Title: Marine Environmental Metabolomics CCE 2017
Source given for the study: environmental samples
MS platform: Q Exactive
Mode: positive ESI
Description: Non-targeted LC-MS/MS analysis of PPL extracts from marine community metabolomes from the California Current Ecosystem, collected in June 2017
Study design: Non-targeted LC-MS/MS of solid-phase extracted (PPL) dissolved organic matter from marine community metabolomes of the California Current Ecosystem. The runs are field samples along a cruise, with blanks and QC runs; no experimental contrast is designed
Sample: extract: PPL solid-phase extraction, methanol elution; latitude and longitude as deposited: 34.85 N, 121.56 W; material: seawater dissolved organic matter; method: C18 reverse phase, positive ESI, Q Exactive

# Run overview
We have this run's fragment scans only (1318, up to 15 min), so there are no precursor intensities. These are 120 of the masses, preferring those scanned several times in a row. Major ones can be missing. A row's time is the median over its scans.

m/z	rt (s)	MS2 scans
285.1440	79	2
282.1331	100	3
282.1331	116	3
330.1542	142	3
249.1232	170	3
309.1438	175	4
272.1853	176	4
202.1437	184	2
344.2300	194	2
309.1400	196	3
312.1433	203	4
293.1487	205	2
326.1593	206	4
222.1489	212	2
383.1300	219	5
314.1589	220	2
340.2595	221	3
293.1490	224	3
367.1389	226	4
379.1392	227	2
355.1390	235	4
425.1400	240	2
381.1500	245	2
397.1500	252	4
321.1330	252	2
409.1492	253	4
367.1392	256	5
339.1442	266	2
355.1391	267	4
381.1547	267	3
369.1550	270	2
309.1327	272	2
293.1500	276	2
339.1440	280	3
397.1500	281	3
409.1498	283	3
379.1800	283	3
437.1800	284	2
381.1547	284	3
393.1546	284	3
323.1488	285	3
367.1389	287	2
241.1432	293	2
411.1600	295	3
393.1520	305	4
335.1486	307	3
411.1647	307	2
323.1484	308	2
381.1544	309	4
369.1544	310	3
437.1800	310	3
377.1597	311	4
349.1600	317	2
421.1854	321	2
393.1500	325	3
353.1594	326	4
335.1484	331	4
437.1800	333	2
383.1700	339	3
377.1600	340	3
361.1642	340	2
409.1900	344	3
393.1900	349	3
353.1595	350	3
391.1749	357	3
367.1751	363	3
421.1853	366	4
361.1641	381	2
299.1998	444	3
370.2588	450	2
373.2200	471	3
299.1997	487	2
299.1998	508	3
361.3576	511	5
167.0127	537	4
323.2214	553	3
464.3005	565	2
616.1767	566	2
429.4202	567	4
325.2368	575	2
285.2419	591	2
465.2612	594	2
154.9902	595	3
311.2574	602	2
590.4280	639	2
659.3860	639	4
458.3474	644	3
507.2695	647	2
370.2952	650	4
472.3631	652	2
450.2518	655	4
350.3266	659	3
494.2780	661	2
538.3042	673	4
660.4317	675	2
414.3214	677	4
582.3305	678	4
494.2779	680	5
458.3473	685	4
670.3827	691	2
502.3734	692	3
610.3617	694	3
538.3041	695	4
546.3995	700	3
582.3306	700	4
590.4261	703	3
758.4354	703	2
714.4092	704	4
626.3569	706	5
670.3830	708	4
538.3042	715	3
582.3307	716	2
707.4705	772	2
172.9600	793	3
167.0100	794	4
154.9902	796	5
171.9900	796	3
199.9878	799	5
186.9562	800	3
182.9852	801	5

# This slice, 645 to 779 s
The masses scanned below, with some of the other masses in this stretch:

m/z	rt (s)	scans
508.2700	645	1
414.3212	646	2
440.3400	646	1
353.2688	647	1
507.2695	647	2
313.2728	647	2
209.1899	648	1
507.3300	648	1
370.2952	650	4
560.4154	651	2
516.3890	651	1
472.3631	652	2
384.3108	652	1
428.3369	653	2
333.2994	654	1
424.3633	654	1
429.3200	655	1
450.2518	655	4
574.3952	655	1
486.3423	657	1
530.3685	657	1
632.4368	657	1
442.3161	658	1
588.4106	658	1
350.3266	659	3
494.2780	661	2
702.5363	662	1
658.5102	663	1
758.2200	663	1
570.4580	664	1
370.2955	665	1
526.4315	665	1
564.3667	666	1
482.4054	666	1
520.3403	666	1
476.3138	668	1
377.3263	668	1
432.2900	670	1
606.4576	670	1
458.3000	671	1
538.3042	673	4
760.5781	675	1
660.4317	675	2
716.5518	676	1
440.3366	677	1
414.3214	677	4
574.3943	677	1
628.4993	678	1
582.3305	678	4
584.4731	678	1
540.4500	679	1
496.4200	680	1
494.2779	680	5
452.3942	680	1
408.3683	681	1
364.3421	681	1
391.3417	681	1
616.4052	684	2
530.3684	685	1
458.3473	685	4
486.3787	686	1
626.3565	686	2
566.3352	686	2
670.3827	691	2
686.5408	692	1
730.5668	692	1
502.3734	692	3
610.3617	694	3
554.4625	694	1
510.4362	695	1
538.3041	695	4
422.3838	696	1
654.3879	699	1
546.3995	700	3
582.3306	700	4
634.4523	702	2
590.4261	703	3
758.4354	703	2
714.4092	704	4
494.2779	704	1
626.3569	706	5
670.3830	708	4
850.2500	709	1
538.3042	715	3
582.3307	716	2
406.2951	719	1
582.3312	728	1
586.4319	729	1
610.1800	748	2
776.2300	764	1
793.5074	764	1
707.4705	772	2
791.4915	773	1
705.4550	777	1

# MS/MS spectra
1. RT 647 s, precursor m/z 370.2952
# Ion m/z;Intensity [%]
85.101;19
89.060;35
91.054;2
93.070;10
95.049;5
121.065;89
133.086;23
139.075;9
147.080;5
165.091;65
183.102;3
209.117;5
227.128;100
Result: Likely formula C21H36O4 ([M+NH4]+, ion C21H40NO4+).
Structure candidates for C21H36O4 [M+NH4]+, most likely first: CCCCCCC(C)(C)c1ccc(OCCOCCOCCO)cc1 (29%); none of these (71%)
Annotated peaks: 85.101 = C6H13+; 93.070 = C7H9+; 95.049 = C6H7O+; 121.065 = C8H9O+; 139.075 = C8H11O2+; 147.080 = C10H11O+; 165.091 = C10H13O2+; 227.128 = C12H19O4+

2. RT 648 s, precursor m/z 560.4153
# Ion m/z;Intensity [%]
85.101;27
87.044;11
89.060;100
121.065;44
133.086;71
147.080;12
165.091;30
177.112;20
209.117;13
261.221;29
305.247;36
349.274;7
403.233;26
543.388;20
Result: Likely formula C30H54O8 ([M+NH4]+, ion C30H58NO8+).
Annotated peaks: 85.101 = C6H13+; 87.044 = C4H7O2+; 121.065 = C8H9O+; 147.080 = C10H11O+; 165.091 = C10H13O2+; 209.117 = C12H17O3+; 261.221 = C18H29O+; 305.247 = C20H33O2+; 403.233 = C20H35O8+; 543.388 = C30H55O8+ (loss of NH3)

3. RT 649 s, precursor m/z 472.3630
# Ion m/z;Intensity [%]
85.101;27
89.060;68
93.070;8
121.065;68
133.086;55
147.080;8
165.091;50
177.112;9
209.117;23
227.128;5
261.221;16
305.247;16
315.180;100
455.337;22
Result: Likely formula C26H46O6 ([M+NH4]+, ion C26H50NO6+).
Structure candidates for C26H46O6 [M+NH4]+, most likely first: CCCCCCCC(C)(C)c1ccc(OCCOCCOCCOCCOCCO)cc1 (in silico) (7%); CCCCCCCCCCc1ccc(OCCOCCOCCOCCOCCO)cc1 (in silico) (6%); none of these (87%)
Annotated peaks: 85.101 = C6H13+; 93.070 = C7H9+; 121.065 = C8H9O+; 147.080 = C10H11O+; 165.091 = C10H13O2+; 209.117 = C12H17O3+; 227.128 = C12H19O4+; 315.180 = C16H27O6+; 455.337 = C26H47O6+ (loss of NH3)

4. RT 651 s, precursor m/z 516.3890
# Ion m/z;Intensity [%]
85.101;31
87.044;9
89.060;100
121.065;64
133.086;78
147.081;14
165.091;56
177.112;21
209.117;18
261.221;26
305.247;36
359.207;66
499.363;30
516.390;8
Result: The ion is C28H54NO7+.
Annotated peaks: 85.101 = C6H13+; 87.044 = C4H7O2+; 121.065 = C8H9O+; 147.081 = C10H11O+; 165.091 = C10H13O2+; 209.117 = C12H17O3+; 261.221 = C18H29O+; 359.207 = C18H31O7+; 499.363 = C28H51O7+ (loss of NH3); 516.390 = precursor

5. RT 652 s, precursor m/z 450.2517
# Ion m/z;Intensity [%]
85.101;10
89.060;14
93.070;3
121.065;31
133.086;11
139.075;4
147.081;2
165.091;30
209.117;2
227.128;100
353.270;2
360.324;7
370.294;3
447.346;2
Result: Likely formula C21H36O7S ([M+NH4]+, ion C21H40NO7S+).
Annotated peaks: 85.101 = C6H13+; 89.060 = C4H9O2+; 121.065 = C8H9O+; 133.086 = C6H13O3+; 165.091 = C10H13O2+; 227.128 = C12H19O4+

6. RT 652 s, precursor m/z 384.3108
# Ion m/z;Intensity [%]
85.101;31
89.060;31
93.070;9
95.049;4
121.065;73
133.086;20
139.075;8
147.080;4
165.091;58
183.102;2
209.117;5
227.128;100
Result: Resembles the [M+NH4]+ spectrum of MG 18:3 (m/z 370.2952); the precursor differs by +CH2. Likely C22H38O4, observed as [M+NH4]+. Likely change: one more CH2 (methylated form or homolog).
Annotated peaks: 85.101 = C6H13+; 93.070 = C7H9+; 95.049 = C6H7O+; 121.065 = C8H9O+; 139.075 = C8H11O2+; 147.080 = C10H11O+; 165.091 = C10H13O2+; 183.102 = C10H15O3+; 209.117 = C12H17O3+; 227.128 = C12H19O4+

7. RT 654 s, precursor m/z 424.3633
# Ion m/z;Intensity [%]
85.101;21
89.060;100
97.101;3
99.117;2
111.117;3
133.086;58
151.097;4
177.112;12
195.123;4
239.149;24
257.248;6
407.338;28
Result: [M+NH4]+ of C22H46O6; probably Laureth-5, CCCCCCCCCCCCOCCOCCOCCOCCOCCO or a near isomer. Likely class: Organooxygen compounds.
Annotated peaks: 85.101 = C6H13+; 151.097 = C6H15O4+; 195.123 = C8H19O5+; 239.149 = C10H23O6+; 407.338 = C22H47O6+ (loss of NH3)

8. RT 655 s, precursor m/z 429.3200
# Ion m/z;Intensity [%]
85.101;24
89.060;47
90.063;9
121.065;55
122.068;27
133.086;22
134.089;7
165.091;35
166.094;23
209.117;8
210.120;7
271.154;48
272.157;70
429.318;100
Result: Elutes with scan 7, and the two masses fit one molecule, C22H46O6, as [M+NH4]+ there and [M+Na]+ here. That would make the ion C22H46NaO6+.

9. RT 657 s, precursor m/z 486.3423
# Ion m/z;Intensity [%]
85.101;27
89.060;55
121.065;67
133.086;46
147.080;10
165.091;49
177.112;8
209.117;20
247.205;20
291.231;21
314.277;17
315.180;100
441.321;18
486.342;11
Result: Likely formula C26H44O7 ([M+NH4]+, ion C26H48NO7+).
Structure candidates for C26H44O7 [M+NH4]+, most likely first: CCCCCCCCCc1ccc(OCCOCCOCCOCCOCCC(=O)O)cc1 (13%); none of these (87%)
Annotated peaks: 85.101 = C6H13+; 121.065 = C8H9O+; 147.080 = C10H11O+; 165.091 = C10H13O2+; 209.117 = C12H17O3+; 247.205 = C17H27O+; 291.231 = C19H31O2+; 315.180 = C16H27O6+; 441.321 = C25H45O6+ (loss of CH3NO); 486.342 = precursor

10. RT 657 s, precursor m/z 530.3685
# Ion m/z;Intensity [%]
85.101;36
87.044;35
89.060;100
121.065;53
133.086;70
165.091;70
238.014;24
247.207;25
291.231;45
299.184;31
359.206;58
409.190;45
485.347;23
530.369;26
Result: Precursor loses CH3NO to 485.347. Formula candidates: C28H52NO8+ 0.61. If C28H52NO8+: peaks explained: 485.347 C27H49O7+, 359.206 C18H31O7+, 291.231 C19H31O2+, 247.207 C17H27O+, 165.091 C10H13O2+, 121.065 C8H9O+, 87.044 C4H7O2+, 85.101 C6H13+. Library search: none.

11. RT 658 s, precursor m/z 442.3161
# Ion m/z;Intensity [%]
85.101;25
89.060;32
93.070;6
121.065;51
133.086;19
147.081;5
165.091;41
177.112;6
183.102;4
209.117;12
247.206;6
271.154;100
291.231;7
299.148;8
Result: Likely formula C24H40O6 ([M+NH4]+, ion C24H44NO6+).
Annotated peaks: 85.101 = C6H13+; 93.070 = C7H9+; 121.065 = C8H9O+; 147.081 = C10H11O+; 165.091 = C10H13O2+; 183.102 = C10H15O3+; 209.117 = C12H17O3+; 247.206 = C17H27O+; 271.154 = C14H23O5+; 291.231 = C19H31O2+; 299.148 = C15H23O6+

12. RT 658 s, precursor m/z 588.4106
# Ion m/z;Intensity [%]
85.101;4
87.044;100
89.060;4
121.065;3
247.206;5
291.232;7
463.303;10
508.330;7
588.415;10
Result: [M+NH4]+ of C31H54O9; best candidate, uncertain: CCCCCCCCCc1ccc(OCCOCCOCCOCCOCCOCCOCCOC(C)=O)cc1.
Structure candidates for C31H54O9 [M+NH4]+, most likely first: CCCCCCCCCc1ccc(OCCOCCOCCOCCOCCOCCOCCOC(C)=O)cc1 (61%); CCCCCCCCCc1ccc(OCCOCCOCCOCCOCCOCCOCCOCC=O)cc1 (4%); CCCCCCCCCc1ccc(OCCOCCOCCOCCOCCOCCOCCCC(=O)O)cc1 (4%); none of these (31%)
Annotated peaks: 85.101 = C6H13+; 87.044 = C4H7O2+; 247.206 = C17H27O+; 291.232 = C19H31O2+; 588.415 = precursor

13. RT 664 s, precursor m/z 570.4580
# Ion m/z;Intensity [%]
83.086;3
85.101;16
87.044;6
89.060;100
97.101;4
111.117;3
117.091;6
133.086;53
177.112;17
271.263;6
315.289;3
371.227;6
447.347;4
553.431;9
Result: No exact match. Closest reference: Polidocanol, CCCCCCCCCCCCOCCOCCOCCOCCOCCOCCOCCOCCOCCO ([M+NH4]+ 600.4681), shifted by -30.0106 (-CH2O). That gives C29H60O9 ([M+NH4]+). The link is tentative.
Annotated peaks: 83.086 = C6H11+; 85.101 = C6H13+; 87.044 = C4H7O2+; 89.060 = C4H9O2+; 97.101 = C7H13+; 111.117 = C8H15+; 117.091 = C6H13O2+; 133.086 = C6H13O3+; 177.112 = C8H17O4+; 271.263 = C17H35O2+; 371.227 = C16H35O9+; 553.431 = C29H61O9+ (loss of NH3)

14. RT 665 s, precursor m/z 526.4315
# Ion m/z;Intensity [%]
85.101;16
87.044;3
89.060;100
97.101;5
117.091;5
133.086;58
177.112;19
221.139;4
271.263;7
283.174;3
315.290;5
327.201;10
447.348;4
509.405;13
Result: Likely formula C27H56O8 ([M+NH4]+, ion C27H60NO8+). Likely class: Organooxygen compounds.
Structure candidates for C27H56O8 [M+NH4]+, most likely first: CCCCCCCCCCCCCOCCOCCOCCOCCOCCOCCOCCO (19%); CCCCCCCCCCCC(C)OCCOCCOCCOCCOCCOCCOCCO (in silico) (10%); none of these (71%)
Annotated peaks: 85.101 = C6H13+; 97.101 = C7H13+; 117.091 = C6H13O2+; 271.263 = C17H35O2+; 327.201 = C14H31O8+; 509.405 = C27H57O8+ (loss of NH3)

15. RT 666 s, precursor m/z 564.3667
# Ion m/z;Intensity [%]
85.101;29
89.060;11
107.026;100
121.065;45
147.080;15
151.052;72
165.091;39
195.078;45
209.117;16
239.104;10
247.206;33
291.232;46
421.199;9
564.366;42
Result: Formula candidates: C28H55NO8P+ 0.53. Top candidate: [M+H]+ of C28H54NO8P. If C28H55NO8P+: fragment formulas: 421.199 C19H34O8P+, 291.232 C19H31O2+, 247.206 C17H27O+, 239.104 C9H20O5P+, 209.117 C12H17O3+, 195.078 C7H16O4P+, 165.091 C10H13O2+, 151.052 C5H12O3P+, 147.080 C10H11O+, 121.065 C8H9O+, 85.101 C6H13+. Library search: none.

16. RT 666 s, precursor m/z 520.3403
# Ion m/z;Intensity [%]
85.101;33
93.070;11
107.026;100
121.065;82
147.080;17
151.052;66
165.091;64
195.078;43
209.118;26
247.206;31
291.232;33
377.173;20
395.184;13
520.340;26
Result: Small ions: 121.065 C8H9O+, 93.070 C7H9+, 85.101 C6H13+. Formula candidates: C26H51NO7P+ 0.45. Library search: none.

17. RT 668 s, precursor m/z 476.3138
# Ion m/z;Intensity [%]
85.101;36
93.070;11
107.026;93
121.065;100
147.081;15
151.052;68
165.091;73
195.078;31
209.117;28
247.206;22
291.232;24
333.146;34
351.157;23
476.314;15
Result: Formula candidates: C24H47NO6P+ 0.62. Top candidate: [M+H]+ of C24H46NO6P. If C24H47NO6P+: assigned ions: 333.146 C15H26O6P+, 291.232 C19H31O2+, 247.206 C17H27O+, 209.117 C12H17O3+, 195.078 C7H16O4P+, 165.091 C10H13O2+, 151.052 C5H12O3P+, 147.081 C10H11O+, 121.065 C8H9O+, 93.070 C7H9+, 85.101 C6H13+. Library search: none.

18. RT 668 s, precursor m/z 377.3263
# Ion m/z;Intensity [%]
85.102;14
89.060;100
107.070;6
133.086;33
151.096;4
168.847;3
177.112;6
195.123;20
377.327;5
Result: The ion is C21H45O5+.
Annotated peaks: 85.102 = C6H13+; 107.070 = C4H11O3+; 195.123 = C8H19O5+; 377.327 = precursor

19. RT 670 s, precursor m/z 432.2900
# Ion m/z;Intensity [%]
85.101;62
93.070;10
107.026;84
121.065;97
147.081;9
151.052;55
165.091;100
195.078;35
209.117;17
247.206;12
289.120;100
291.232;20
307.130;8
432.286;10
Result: Small ions: 121.065 C8H9O+, 93.070 C7H9+, 85.101 C6H13+. No confident formula. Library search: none.

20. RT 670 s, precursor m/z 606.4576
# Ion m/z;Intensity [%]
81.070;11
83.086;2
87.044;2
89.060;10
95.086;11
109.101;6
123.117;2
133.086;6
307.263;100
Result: Likely formula C32H60O9 ([M+NH4]+, ion C32H64NO9+).
Structure candidates for C32H60O9 [M+NH4]+, most likely first: CCCCCC=CCC=CCCCCCCCC(=O)OCCOCCOCCOCCOCCOCCOCCO (in silico) (18%); none of these (82%)
Annotated peaks: 81.070 = C6H9+; 95.086 = C7H11+; 109.101 = C8H13+; 307.263 = C20H35O2+

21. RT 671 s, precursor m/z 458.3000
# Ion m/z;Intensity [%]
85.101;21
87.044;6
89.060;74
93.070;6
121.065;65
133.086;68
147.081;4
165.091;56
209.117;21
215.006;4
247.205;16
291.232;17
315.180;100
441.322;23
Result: Small ions: 133.086 C6H13O3+, 121.065 C8H9O+, 93.070 C7H9+, 89.060 C4H9O2+, 87.044 C4H7O2+, 85.101 C6H13+. Often a marker: 133.086 (polyethylene glycol unit), 89.060 (polyethylene glycol unit); isomers are possible. No confident formula. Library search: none.

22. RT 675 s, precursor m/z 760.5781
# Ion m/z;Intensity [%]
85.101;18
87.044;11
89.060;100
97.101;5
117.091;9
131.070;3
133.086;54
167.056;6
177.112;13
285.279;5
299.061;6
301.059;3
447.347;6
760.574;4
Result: Likely formula C38H78O13 ([M+NH4]+, ion C38H82NO13+). Likely class: Organooxygen compounds.
Annotated peaks: 85.101 = C6H13+; 87.044 = C4H7O2+; 89.060 = C4H9O2+; 97.101 = C7H13+; 117.091 = C6H13O2+; 133.086 = C6H13O3+; 167.056 = C5H11O6+; 177.112 = C8H17O4+; 285.279 = C18H37O2+; 299.061 = C9H15O11+; 760.574 = precursor

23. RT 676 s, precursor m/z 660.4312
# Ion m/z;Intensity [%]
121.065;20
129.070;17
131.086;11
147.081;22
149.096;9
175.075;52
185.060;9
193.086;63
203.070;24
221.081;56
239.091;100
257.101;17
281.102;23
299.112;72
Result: Small ions: 149.096 C10H13O+, 131.086 C10H11+, 129.070 C10H9+, 121.065 C8H9O+. No confident formula. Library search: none.

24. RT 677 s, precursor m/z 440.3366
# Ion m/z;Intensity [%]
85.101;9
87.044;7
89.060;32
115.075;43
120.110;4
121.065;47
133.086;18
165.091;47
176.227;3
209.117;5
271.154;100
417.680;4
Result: Best ion formula, uncertain: C25H46NO5+.
Annotated peaks: 85.101 = C6H13+; 87.044 = C4H7O2+; 115.075 = C6H11O2+; 121.065 = C8H9O+; 165.091 = C10H13O2+; 209.117 = C12H17O3+; 271.154 = C14H23O5+

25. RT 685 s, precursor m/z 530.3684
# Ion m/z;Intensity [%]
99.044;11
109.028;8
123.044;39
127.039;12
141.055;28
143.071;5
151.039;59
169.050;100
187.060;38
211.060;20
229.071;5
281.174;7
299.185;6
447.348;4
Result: Best ion formula, uncertain: C28H52NO8+.
Annotated peaks: 99.044 = C5H7O2+; 109.028 = C6H5O2+; 123.044 = C7H7O2+; 127.039 = C6H7O3+; 141.055 = C7H9O3+; 143.071 = C7H11O3+; 151.039 = C8H7O3+; 169.050 = C8H9O4+; 187.060 = C8H11O5+; 211.060 = C10H11O5+; 229.071 = C10H13O6+; 299.185 = C16H27O5+

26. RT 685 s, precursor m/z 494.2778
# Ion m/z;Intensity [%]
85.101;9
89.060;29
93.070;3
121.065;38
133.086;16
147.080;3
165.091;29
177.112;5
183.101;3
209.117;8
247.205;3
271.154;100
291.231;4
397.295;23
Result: Likely formula C23H40O8S ([M+NH4]+, ion C23H44NO8S+).
Annotated peaks: 85.101 = C6H13+; 89.060 = C4H9O2+; 121.065 = C8H9O+; 133.086 = C6H13O3+; 165.091 = C10H13O2+; 177.112 = C8H17O4+; 209.117 = C12H17O3+; 271.154 = C14H23O5+; 397.295 = C23H41O5+ (loss of H3NO3S)

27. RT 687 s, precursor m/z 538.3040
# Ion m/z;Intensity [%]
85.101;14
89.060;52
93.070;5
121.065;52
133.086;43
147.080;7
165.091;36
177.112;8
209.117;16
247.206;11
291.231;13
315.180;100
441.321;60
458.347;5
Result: Tentatively CCCCCCCCCc1ccc(OCCOCCOCCOCCOCCOS(=O)(=O)O)cc1 or a related isomer (C25H44O9S, [M+NH4]+).
Structure candidates for C25H44O9S [M+NH4]+, most likely first: CCCCCCCCCc1ccc(OCCOCCOCCOCCOCCOS(=O)(=O)O)cc1 (29%); CCCCCCC(C)(C)c1ccc(OCCOCCOCCOCCOCCOS(=O)(=O)O)cc1 (in silico) (9%); none of these (62%)
Annotated peaks: 85.101 = C6H13+; 89.060 = C4H9O2+; 93.070 = C7H9+; 121.065 = C8H9O+; 133.086 = C6H13O3+; 147.080 = C10H11O+; 165.091 = C10H13O2+; 177.112 = C8H17O4+; 209.117 = C12H17O3+; 247.206 = C17H27O+; 291.231 = C19H31O2+; 315.180 = C16H27O6+; 441.321 = C25H45O6+ (loss of H3NO3S); 458.347 = C25H48NO6+ (loss of SO3)

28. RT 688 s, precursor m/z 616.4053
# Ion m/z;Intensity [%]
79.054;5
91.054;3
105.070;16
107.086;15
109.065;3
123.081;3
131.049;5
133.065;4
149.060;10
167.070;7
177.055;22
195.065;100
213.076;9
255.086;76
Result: Small ions: 107.086 C8H11+, 105.070 C8H9+. No confident formula. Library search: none.

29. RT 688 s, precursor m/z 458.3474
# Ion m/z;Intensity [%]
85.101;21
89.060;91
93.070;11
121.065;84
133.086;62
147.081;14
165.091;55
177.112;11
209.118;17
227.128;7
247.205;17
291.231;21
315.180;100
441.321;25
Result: Likely formula C25H44O6 ([M+NH4]+, ion C25H48NO6+).
Structure candidates for C25H44O6 [M+NH4]+, most likely first: CCCCCCC(C)(C)c1ccc(OCCOCCOCCOCCOCCO)cc1 (28%); CCCCCCCCCc1ccc(OCCOCCOCCOCCOCCO)cc1 (14%); none of these (58%)
Annotated peaks: 85.101 = C6H13+; 93.070 = C7H9+; 121.065 = C8H9O+; 147.081 = C10H11O+; 165.091 = C10H13O2+; 209.118 = C12H17O3+; 227.128 = C12H19O4+; 247.205 = C17H27O+; 315.180 = C16H27O6+; 441.321 = C25H45O6+ (loss of NH3)

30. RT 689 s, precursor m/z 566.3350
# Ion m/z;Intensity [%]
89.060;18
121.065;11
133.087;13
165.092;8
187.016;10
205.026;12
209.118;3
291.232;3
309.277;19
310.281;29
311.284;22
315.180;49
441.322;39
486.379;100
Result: Precursor loses SO3 to 486.379. Small ions: 165.092 C10H13O2+, 133.087 C6H13O3+, 121.065 C8H9O+, 89.060 C4H9O2+. Often a marker: 89.060 (polyethylene glycol unit); isomers are possible. No confident formula. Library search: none.

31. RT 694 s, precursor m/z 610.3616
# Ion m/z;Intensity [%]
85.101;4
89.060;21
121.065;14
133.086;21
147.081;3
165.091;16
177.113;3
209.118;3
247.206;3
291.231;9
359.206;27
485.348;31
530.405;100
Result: Precursor loses SO3 to 530.405. Formula candidates: C29H56NO10S+ 0.65. If C29H56NO10S+: fragment formulas: 530.405 C29H56NO7+, 485.348 C27H49O7+, 359.206 C18H31O7+, 291.231 C19H31O2+, 165.091 C10H13O2+, 133.086 C6H13O3+, 121.065 C8H9O+, 89.060 C4H9O2+. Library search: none.

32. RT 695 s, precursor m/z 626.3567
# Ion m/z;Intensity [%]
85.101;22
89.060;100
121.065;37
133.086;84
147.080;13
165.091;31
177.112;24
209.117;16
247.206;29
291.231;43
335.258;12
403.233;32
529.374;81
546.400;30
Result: Best ion formula, uncertain: C29H56NO11S+.
Annotated peaks: 85.101 = C6H13+; 89.060 = C4H9O2+; 121.065 = C8H9O+; 133.086 = C6H13O3+; 147.080 = C10H11O+; 165.091 = C10H13O2+; 177.112 = C8H17O4+; 209.117 = C12H17O3+; 247.206 = C17H27O+; 291.231 = C19H31O2+; 335.258 = C21H35O3+; 403.233 = C20H35O8+; 529.374 = C29H53O8+ (loss of H3NO3S); 546.400 = C29H56NO8+ (loss of SO3)

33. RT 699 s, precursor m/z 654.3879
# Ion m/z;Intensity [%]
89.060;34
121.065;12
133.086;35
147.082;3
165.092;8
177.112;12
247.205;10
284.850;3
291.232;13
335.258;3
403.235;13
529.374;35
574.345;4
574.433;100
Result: Precursor loses SO3 to 574.433. Small ions: 165.092 C10H13O2+, 133.086 C6H13O3+, 121.065 C8H9O+, 89.060 C4H9O2+. Often a marker: 133.086 (polyethylene glycol unit), 89.060 (polyethylene glycol unit); isomers are possible. Formula candidates: C31H62NO9P2+ 0.12. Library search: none.

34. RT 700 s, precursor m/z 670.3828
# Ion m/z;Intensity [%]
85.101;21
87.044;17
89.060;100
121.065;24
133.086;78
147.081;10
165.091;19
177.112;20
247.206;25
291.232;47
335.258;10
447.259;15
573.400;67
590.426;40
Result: The ion is C31H60NO12S+.
Annotated peaks: 85.101 = C6H13+; 87.044 = C4H7O2+; 89.060 = C4H9O2+; 121.065 = C8H9O+; 133.086 = C6H13O3+; 147.081 = C10H11O+; 165.091 = C10H13O2+; 177.112 = C8H17O4+; 247.206 = C17H27O+; 291.232 = C19H31O2+; 335.258 = C21H35O3+; 447.259 = C22H39O9+; 573.400 = C31H57O9+ (loss of H3NO3S); 590.426 = C31H60NO9+ (loss of SO3)

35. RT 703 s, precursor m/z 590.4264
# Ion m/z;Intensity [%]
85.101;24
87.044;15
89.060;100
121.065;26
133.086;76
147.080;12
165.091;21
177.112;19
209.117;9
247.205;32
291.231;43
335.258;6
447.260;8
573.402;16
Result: The ion is C31H60NO9+.
Annotated peaks: 85.101 = C6H13+; 87.044 = C4H7O2+; 121.065 = C8H9O+; 147.080 = C10H11O+; 165.091 = C10H13O2+; 209.117 = C12H17O3+; 247.205 = C17H27O+; 291.231 = C19H31O2+; 447.260 = C22H39O9+; 573.402 = C31H57O9+ (loss of NH3)

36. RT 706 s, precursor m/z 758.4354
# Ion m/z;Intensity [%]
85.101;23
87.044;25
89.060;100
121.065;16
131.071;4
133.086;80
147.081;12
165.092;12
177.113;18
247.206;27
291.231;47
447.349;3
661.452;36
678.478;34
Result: Precursor loses SO3 to 678.478. Small ions: 165.092 C10H13O2+, 133.086 C6H13O3+, 121.065 C8H9O+, 89.060 C4H9O2+, 87.044 C4H7O2+, 85.101 C6H13+. Often a marker: 133.086 (polyethylene glycol unit), 89.060 (polyethylene glycol unit); isomers are possible. Formula candidates: C35H70NO12P2+ 0.10. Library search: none.

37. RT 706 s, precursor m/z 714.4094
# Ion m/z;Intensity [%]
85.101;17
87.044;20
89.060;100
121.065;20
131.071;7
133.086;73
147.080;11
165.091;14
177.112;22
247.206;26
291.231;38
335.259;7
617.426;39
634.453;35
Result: The ion is C33H64NO13S+.
Annotated peaks: 85.101 = C6H13+; 87.044 = C4H7O2+; 89.060 = C4H9O2+; 121.065 = C8H9O+; 131.071 = C6H11O3+; 133.086 = C6H13O3+; 147.080 = C10H11O+; 165.091 = C10H13O2+; 177.112 = C8H17O4+; 247.206 = C17H27O+; 291.231 = C19H31O2+; 335.259 = C21H35O3+; 617.426 = C33H61O10+ (loss of H3NO3S); 634.453 = C33H64NO10+ (loss of SO3)

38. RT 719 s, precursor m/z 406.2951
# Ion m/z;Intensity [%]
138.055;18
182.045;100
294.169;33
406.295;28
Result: Likely formula C24H39NO4 ([M+H]+, ion C24H40NO4+). Likely class: Benzene and substituted derivatives.
Annotated peaks: 138.055 = C7H8NO2+; 182.045 = C8H8NO4+; 294.169 = C16H24NO4+; 406.295 = precursor

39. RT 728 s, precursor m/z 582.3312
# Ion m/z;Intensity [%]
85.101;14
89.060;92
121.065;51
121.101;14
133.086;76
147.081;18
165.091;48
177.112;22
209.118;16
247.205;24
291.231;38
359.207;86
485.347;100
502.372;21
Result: The ion is C27H52NO10S+. Likely class: Benzene and substituted derivatives.
Annotated peaks: 85.101 = C6H13+; 89.060 = C4H9O2+; 121.065 = C8H9O+; 121.101 = C9H13+; 133.086 = C6H13O3+; 147.081 = C10H11O+; 165.091 = C10H13O2+; 177.112 = C8H17O4+; 209.118 = C12H17O3+; 247.205 = C17H27O+; 291.231 = C19H31O2+; 359.207 = C18H31O7+; 485.347 = C27H49O7+ (loss of H3NO3S); 502.372 = C27H52NO7+ (loss of SO3)

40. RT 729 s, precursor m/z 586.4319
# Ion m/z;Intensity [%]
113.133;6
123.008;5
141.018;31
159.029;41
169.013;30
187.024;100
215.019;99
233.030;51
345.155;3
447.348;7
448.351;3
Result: Small ions: 159.029 C6H7O5+, 141.018 C6H5O4+, 113.133 C8H17+. No confident formula. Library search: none.

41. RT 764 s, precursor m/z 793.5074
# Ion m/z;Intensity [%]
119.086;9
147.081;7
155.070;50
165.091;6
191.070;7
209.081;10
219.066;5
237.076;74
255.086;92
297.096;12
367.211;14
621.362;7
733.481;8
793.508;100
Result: Small ions: 155.070 C8H11O3+, 119.086 C9H11+. No confident formula. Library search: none.

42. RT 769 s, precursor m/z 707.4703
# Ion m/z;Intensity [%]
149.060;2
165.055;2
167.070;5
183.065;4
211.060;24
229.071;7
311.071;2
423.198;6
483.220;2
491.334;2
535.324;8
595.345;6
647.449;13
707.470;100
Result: Precursor loses C2H4O2 to 647.449. Formula candidates: C38H68NaO10+ 0.12. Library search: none.

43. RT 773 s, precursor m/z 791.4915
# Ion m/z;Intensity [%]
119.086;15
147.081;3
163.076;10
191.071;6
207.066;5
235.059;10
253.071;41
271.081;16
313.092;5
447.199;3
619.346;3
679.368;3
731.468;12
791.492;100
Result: Best ion formula, uncertain: C42H72NaO12+.
Annotated peaks: 119.086 = C9H11+; 147.081 = C10H11O+; 163.076 = C10H11O2+; 191.071 = C11H11O3+; 207.066 = C11H11O4+; 235.059 = C12H11O5+; 253.071 = C12H13O6+; 271.081 = C12H15O7+; 313.092 = C14H17O8+; 447.199 = C22H32NaO8+; 619.346 = C32H52NaO10+; 679.368 = C34H56NaO12+; 731.468 = C40H68NaO10+ (loss of C2H4O2); 791.492 = precursor

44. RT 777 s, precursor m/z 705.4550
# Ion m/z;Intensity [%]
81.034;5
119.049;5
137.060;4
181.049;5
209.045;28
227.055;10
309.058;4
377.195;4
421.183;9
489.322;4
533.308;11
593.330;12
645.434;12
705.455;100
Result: Precursor loses C2H4O2 to 645.434. Small ions: 81.034 C5H5O+. Formula candidates: C38H66NaO10+ 0.36. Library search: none.

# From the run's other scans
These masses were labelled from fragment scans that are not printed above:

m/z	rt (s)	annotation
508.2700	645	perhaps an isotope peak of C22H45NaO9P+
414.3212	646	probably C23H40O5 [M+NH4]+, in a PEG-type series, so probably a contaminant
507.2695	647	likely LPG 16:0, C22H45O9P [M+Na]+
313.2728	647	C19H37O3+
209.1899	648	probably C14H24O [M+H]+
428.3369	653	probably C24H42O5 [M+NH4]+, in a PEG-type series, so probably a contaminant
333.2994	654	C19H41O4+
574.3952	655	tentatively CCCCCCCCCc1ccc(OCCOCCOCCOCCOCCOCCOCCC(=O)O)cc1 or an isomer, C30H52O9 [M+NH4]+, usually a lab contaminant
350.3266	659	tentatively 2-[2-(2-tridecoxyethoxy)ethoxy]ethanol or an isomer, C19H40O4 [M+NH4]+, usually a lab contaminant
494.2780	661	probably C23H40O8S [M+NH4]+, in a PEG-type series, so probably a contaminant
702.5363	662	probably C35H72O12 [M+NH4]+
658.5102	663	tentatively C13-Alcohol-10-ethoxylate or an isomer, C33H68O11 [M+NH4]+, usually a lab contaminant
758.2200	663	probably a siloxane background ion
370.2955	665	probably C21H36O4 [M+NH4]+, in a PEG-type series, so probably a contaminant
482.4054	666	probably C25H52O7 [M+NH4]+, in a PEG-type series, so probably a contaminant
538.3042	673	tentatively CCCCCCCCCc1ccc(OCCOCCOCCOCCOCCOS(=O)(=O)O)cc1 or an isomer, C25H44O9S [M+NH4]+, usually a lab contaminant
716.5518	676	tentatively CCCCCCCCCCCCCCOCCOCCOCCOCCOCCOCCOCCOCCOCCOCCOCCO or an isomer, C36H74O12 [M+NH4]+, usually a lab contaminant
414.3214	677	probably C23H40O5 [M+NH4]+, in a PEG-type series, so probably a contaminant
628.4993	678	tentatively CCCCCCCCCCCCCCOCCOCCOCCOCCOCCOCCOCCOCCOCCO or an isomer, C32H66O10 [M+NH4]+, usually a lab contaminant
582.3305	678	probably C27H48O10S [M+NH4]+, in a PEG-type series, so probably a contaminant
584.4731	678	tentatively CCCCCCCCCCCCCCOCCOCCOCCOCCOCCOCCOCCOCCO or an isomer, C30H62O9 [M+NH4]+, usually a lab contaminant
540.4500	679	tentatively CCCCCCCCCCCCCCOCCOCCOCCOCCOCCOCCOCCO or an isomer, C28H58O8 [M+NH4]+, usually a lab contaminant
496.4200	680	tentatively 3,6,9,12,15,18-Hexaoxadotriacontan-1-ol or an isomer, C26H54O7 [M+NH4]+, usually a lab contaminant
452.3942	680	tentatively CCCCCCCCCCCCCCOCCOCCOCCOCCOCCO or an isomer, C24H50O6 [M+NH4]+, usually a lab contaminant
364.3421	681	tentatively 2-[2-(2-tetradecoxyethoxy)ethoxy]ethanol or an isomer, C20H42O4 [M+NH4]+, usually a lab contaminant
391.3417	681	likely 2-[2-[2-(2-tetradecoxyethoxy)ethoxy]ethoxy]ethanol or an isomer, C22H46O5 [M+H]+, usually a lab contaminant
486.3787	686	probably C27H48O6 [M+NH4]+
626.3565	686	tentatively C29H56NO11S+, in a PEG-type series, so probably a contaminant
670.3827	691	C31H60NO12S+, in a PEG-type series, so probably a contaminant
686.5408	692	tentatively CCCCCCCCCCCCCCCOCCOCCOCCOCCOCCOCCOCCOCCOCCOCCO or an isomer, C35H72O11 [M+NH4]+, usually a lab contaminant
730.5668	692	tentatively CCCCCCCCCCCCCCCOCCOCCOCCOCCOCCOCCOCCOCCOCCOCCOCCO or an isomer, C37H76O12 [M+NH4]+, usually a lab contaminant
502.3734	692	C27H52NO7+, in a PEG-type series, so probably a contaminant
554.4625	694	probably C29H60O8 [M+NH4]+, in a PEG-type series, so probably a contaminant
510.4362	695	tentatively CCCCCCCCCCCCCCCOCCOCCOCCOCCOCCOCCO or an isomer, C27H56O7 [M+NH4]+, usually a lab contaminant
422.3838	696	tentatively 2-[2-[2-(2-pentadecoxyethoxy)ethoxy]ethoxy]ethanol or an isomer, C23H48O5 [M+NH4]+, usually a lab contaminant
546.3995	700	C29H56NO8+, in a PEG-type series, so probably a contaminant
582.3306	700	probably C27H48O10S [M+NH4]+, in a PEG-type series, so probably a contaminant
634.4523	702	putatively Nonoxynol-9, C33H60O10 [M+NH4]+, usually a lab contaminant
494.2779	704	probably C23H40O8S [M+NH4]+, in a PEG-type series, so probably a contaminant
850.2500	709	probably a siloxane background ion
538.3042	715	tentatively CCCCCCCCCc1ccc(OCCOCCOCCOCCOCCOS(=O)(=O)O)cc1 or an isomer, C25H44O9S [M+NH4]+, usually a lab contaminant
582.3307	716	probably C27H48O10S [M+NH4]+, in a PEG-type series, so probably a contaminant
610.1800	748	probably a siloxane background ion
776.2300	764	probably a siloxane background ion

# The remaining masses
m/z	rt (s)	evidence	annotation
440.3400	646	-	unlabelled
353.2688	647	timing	probably [M+H]+ of the molecule that gives 370.2952 (C21H36O4), in a PEG-type series, so probably a contaminant
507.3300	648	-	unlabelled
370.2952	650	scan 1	probably C21H36O4 [M+NH4]+, in a PEG-type series, so probably a contaminant
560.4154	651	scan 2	probably C30H54O8 [M+NH4]+, in a PEG-type series, so probably a contaminant
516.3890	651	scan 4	C28H54NO7+, in a PEG-type series, so probably a contaminant
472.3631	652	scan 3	probably C26H46O6 [M+NH4]+, in a PEG-type series, so probably a contaminant
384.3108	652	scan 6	probably C22H38O4 [M+NH4]+, in a PEG-type series, so probably a contaminant
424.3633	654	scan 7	likely Laureth-5 or an isomer, C22H46O6 [M+NH4]+, usually a lab contaminant
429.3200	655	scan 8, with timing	probably [M+Na]+ of the molecule that gives 424.3633 (likely Laureth-5 or an isomer), usually a lab contaminant
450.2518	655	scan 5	probably C21H36O7S [M+NH4]+, in a PEG-type series, so probably a contaminant
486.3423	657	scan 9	probably C26H44O7 [M+NH4]+
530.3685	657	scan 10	unlabelled
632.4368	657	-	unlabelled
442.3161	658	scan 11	probably C24H40O6 [M+NH4]+
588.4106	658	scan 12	tentatively CCCCCCCCCc1ccc(OCCOCCOCCOCCOCCOCCOCCOC(C)=O)cc1, C31H54O9 [M+NH4]+, usually a lab contaminant
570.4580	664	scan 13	probably C29H60O9 [M+NH4]+, in a PEG-type series, so probably a contaminant
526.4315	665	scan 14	probably C27H56O8 [M+NH4]+, in a PEG-type series, so probably a contaminant
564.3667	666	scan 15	unlabelled
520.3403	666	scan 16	unlabelled
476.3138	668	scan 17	unlabelled
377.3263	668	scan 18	C21H45O5+
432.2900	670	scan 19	unlabelled
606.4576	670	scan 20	probably C32H60O9 [M+NH4]+
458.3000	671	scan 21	unlabelled
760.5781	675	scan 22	probably C38H78O13 [M+NH4]+
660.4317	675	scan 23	unlabelled
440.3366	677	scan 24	tentatively C25H46NO5+
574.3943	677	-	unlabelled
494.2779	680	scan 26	probably C23H40O8S [M+NH4]+, in a PEG-type series, so probably a contaminant
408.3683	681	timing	probably [M+NH4]+ of the molecule that gives 391.3417 (C22H46O5), usually a lab contaminant
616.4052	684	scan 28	unlabelled
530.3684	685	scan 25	tentatively C28H52NO8+
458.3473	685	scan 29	probably C25H44O6 [M+NH4]+, in a PEG-type series, so probably a contaminant
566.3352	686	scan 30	unlabelled
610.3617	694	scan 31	unlabelled
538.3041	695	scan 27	tentatively CCCCCCCCCc1ccc(OCCOCCOCCOCCOCCOS(=O)(=O)O)cc1 or an isomer, C25H44O9S [M+NH4]+, usually a lab contaminant
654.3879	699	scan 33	unlabelled
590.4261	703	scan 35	C31H60NO9+, in a PEG-type series, so probably a contaminant
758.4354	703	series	probably a PEG-type polymer or detergent, one of a series 44.026 Da apart in neutral mass
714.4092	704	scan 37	C33H64NO13S+, in a PEG-type series, so probably a contaminant
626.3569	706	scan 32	tentatively C29H56NO11S+, in a PEG-type series, so probably a contaminant
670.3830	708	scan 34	C31H60NO12S+, in a PEG-type series, so probably a contaminant
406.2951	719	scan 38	probably C24H39NO4 [M+H]+
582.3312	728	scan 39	C27H52NO10S+, in a PEG-type series, so probably a contaminant
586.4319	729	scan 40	unlabelled
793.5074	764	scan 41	unlabelled
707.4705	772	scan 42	unlabelled
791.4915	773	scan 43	tentatively C42H72NaO12+
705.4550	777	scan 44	unlabelled

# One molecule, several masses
- At 650 s, 2 masses probably come from one molecule, C21H36O4, in a PEG-type series, so probably a contaminant: 370.2952 [M+NH4]+ and 353.2688 [M+H]+.
- At 654 s, 2 masses probably come from one molecule, likely Laureth-5 or an isomer (C22H46O6), usually a lab contaminant: 424.3633 [M+NH4]+ and 429.3200 [M+Na]+.
- At 681 s, 2 masses probably come from one molecule, likely 2-[2-[2-(2-tetradecoxyethoxy)ethoxy]ethoxy]ethanol or an isomer (C22H46O5), usually a lab contaminant: 391.3417 [M+H]+ and 408.3683 [M+NH4]+.